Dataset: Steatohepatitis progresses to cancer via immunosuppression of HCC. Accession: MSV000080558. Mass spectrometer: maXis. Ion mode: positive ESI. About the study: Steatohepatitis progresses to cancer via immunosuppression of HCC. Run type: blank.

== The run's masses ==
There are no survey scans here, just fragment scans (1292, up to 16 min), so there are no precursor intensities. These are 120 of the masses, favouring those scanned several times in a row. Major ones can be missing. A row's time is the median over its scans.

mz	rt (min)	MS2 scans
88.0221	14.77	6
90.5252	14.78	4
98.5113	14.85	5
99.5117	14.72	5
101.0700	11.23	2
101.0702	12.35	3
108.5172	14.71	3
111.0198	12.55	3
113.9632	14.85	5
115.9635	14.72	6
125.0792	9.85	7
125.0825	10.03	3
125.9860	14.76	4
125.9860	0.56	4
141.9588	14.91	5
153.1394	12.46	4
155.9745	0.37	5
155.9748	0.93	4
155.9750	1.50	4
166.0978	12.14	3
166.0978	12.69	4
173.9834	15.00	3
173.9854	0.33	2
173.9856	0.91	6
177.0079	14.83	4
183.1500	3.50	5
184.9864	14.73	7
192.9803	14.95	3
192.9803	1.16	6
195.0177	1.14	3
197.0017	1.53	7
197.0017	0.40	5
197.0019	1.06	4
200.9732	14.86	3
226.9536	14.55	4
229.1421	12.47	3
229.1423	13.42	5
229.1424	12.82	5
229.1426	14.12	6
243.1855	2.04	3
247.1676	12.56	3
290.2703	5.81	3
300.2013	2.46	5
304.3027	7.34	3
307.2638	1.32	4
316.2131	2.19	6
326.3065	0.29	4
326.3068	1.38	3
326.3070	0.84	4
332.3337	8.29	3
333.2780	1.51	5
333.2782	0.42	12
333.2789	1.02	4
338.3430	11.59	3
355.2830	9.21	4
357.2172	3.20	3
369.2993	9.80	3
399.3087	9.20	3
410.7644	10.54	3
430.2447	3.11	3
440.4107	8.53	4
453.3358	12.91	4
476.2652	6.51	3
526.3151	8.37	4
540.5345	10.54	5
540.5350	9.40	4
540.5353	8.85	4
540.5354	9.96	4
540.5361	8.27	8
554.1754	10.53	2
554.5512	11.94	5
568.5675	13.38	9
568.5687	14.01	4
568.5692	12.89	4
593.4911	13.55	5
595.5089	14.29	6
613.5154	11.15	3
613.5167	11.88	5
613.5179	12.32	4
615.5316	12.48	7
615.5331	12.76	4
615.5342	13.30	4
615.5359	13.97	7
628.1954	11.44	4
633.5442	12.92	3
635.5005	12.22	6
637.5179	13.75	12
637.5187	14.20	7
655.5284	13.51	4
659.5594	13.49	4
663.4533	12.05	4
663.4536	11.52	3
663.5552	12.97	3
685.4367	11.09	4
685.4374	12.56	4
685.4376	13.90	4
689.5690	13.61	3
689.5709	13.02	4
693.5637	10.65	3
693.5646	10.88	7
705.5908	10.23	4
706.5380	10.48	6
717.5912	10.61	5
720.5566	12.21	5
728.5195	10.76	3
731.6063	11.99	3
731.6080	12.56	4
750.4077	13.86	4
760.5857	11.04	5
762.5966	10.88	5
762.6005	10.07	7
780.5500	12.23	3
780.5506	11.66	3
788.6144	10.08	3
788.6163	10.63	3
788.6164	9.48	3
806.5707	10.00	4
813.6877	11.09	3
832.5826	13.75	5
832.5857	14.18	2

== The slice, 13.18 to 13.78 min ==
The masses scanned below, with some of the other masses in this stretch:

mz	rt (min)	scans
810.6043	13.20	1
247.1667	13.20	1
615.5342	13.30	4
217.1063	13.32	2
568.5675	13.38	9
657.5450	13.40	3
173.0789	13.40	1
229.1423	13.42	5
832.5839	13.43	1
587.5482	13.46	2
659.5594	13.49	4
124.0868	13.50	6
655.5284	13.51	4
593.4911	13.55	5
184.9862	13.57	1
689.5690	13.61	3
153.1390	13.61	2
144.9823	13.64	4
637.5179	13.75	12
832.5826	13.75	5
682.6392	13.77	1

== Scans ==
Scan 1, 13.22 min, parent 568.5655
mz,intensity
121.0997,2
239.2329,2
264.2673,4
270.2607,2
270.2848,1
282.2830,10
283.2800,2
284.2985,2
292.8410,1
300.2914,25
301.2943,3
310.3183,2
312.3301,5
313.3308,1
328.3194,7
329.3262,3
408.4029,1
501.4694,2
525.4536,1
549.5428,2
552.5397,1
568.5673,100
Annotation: Best ion formula, uncertain: C36H74NO3+. Estimated probability 0.52.
Fragment ions:
  121.0997: C9H13+
  264.2673: C18H34N+
  300.2914: C18H38NO2+
  328.3194: C20H42NO2+
  552.5397: C35H70NO3+ loss of CH4
  568.5673: precursor

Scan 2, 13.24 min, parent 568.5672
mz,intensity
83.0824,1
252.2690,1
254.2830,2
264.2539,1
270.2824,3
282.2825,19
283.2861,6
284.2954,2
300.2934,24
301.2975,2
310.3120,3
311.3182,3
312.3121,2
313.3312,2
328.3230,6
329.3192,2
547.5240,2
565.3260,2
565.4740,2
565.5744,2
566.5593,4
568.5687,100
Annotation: Best ion formula, uncertain: C36H74NO3+. A better scan would help confirm this.

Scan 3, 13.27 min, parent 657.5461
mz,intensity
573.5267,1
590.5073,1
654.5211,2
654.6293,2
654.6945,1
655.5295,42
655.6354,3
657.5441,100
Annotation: Best ion formula, uncertain: C40H74NaO5+. A better scan would help confirm this.

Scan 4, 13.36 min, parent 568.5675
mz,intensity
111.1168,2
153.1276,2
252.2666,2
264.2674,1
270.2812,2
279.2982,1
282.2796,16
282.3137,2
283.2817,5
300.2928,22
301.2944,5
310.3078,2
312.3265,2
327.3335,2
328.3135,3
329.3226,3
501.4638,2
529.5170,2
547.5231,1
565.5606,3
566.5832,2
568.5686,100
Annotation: Ion formula C36H74NO3+; adduct and structure open.

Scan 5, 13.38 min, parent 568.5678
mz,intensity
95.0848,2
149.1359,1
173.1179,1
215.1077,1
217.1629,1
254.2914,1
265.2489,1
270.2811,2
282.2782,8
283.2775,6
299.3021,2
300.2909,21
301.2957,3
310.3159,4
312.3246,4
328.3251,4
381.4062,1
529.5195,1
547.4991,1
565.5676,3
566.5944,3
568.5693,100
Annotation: Best ion formula, uncertain: C36H74NO3+. Estimated probability 0.59.
Fragment ions:
  95.0848: C7H11+
  173.1179: C9H17O3+
  270.2811: C17H36NO+
  282.2782: C18H36NO+
  300.2909: C18H38NO2+
  312.3246: C20H42NO+
  381.4062: C26H53O+
  568.5693: precursor

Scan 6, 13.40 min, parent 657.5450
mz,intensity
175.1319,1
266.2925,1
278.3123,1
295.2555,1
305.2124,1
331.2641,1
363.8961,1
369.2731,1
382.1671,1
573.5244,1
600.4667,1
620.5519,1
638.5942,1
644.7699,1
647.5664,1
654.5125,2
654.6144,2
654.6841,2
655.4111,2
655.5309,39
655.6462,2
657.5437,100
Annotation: Best ion formula, uncertain: C40H74NaO5+. A better scan would help confirm this.

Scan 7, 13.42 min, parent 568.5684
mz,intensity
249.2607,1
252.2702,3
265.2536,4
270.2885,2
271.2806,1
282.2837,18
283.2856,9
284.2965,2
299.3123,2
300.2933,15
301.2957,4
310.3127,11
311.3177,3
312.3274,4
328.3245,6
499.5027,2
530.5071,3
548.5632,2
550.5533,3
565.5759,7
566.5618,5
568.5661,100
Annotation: Best ion formula, uncertain: C36H74NO3+. A better scan would help confirm this.

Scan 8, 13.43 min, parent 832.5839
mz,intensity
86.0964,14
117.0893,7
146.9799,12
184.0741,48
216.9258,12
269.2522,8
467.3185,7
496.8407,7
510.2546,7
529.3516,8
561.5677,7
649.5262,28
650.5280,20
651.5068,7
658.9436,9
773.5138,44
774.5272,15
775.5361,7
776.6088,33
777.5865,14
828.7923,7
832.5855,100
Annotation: Best ion formula, uncertain: C46H84NNaO8P+. Estimated probability 0.58.
Fragment ions:
  86.0964: C5H12N+
  117.0893: C6H13O2+
  510.2546: C24H42NNaO7P+
  773.5138: C43H75NaO8P+ loss of C3H9N
  777.5865: C46H82O7P+ loss of H2NNaO
  832.5855: precursor

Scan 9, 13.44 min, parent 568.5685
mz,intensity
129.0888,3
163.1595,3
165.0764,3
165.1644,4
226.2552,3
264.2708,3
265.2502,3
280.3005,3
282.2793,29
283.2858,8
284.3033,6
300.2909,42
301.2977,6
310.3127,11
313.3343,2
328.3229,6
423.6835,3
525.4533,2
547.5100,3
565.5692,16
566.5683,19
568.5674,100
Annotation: Best ion formula, uncertain: C36H74NO3+. A better scan would help confirm this. Estimated probability 0.89.
Fragment ions:
  165.1644: C12H21+
  264.2708: C18H34N+
  265.2502: C18H33O+
  280.3005: C19H38N+
  282.2793: C18H36NO+
  300.2909: C18H38NO2+
  310.3127: C20H40NO+
  328.3229: C20H42NO2+
  568.5674: precursor

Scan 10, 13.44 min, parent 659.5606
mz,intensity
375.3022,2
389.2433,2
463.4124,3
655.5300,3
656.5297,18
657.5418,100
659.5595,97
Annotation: Best ion formula, uncertain: C42H75O5+. A better scan would help confirm this.

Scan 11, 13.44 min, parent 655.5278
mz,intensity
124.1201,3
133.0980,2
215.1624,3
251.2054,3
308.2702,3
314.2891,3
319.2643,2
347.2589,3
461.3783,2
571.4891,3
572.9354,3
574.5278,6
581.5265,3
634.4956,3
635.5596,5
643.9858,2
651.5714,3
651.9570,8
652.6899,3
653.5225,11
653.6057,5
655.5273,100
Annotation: Best ion formula, uncertain: C37H71N2O7+. A better scan would help confirm this.

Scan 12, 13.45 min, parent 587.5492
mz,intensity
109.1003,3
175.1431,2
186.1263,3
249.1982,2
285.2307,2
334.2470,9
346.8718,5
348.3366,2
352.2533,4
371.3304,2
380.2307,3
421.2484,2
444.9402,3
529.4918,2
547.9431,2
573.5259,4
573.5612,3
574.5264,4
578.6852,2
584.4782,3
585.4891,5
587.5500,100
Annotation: Ion formula C36H72N2NaO2+; adduct and structure open. Another ion of the same compound would help confirm this.

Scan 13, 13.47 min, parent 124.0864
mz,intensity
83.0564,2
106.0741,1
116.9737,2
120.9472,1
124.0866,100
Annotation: Ion formula C6H10N3+; adduct and structure open. A better scan would help confirm this.

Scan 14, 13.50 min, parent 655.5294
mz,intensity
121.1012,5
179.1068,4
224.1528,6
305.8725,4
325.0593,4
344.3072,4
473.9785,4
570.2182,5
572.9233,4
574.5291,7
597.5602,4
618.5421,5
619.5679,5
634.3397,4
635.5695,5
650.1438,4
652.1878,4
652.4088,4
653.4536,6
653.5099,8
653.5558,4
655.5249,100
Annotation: Best ion formula, uncertain: C42H71O5+. Another ion of the same compound would help confirm this.

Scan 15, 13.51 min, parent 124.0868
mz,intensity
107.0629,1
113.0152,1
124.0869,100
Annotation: Ion formula C6H10N3+; adduct and structure open. A better scan would help confirm this.

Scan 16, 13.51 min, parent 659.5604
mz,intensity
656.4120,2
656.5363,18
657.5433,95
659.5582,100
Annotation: Reads as inorganic or metal-containing ion. A better scan would help confirm this. Estimated probability 0.74.

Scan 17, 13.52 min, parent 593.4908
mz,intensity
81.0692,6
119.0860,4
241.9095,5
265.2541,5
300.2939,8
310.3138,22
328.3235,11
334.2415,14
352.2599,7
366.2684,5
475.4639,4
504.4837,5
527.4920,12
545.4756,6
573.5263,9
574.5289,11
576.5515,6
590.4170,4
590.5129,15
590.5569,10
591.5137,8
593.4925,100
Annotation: Best ion formula, uncertain: C38H66NaO3+. Another ion of the same compound would help confirm this.

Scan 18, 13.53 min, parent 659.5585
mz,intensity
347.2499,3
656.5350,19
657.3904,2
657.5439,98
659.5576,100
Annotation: Reads as inorganic or metal-containing ion. A better scan would help confirm this. Estimated probability 0.76.

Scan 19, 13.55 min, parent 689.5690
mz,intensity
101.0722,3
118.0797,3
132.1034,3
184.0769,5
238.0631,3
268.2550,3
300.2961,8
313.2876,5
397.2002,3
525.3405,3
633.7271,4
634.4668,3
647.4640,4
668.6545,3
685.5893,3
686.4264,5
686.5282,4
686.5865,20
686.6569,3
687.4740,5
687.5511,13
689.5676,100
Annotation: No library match. No confident formula. By mass alone: 132.1034 C6H14NO2+, 101.0722 C4H9N2O+.

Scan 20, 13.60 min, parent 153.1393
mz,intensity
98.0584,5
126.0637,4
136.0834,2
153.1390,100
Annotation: Best ion formula, uncertain: C9H17N2+. A better scan would help confirm this.

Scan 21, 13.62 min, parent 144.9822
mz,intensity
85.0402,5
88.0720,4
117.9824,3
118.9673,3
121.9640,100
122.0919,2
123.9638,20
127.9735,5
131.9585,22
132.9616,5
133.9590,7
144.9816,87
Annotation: Reads as inorganic or metal-containing ion. Estimated probability 0.80.

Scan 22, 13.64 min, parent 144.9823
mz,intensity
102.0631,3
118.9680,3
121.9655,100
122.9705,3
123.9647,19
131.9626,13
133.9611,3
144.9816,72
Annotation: Reads as inorganic or metal-containing ion. Estimated probability 0.80.

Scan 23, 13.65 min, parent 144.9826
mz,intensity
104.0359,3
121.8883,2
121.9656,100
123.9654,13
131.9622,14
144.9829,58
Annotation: Ion formula C2H7ClO3P+; adduct and structure open. A better scan would help confirm this. Much of the strong signal is not assigned to this ion.

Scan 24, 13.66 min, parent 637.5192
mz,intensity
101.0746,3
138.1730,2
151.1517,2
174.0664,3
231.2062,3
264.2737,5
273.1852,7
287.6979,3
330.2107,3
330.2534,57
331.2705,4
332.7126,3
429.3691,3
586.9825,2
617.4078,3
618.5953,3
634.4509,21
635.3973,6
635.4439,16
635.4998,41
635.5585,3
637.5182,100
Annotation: Best ion formula, uncertain: C40H70NaO4+. Another ion of the same compound would help confirm this.

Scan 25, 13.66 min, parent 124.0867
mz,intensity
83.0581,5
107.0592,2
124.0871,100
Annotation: Ion formula C6H10N3+; adduct and structure open. A better scan would help confirm this.

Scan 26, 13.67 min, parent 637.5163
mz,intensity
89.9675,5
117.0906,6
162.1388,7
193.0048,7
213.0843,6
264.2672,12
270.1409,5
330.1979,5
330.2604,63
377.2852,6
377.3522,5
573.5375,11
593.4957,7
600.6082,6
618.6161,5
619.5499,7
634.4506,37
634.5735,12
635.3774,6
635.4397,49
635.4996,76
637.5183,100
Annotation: Best ion formula, uncertain: C40H70NaO4+. Another ion of the same compound would help confirm this.

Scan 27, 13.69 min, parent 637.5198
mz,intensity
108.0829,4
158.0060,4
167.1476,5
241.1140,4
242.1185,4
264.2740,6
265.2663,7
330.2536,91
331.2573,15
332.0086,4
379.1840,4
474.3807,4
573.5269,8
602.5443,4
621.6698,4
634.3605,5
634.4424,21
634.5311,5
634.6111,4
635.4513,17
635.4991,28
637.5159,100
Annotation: Best ion formula, uncertain: C40H70NaO4+. Another ion of the same compound would help confirm this. Estimated probability 0.71.

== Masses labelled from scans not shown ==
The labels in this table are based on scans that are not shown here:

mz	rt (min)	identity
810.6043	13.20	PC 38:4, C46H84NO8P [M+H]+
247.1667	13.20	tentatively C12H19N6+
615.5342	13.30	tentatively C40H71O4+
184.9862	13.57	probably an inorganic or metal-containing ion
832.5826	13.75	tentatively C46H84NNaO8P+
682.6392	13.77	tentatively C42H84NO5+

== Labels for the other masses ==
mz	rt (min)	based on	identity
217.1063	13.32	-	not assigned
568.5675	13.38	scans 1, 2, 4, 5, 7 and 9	tentatively C36H74NO3+
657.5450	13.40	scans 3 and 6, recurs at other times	tentatively C40H74NaO5+ (perhaps background, or a peak's tail)
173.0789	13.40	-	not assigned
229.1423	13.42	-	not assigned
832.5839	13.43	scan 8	tentatively C46H84NNaO8P+
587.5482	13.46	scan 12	probably C36H72N2NaO2+
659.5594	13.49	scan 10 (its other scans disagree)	tentatively C42H75O5+
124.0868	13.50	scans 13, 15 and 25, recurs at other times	probably C6H10N3+ (perhaps background, or a peak's tail)
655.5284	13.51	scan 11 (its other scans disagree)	tentatively C37H71N2O7+
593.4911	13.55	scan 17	tentatively C38H66NaO3+
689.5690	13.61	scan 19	not assigned
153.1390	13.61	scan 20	tentatively C9H17N2+
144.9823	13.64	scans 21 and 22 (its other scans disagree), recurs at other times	probably an inorganic or metal-containing ion (perhaps background, or a peak's tail)
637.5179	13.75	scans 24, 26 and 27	tentatively C40H70NaO4+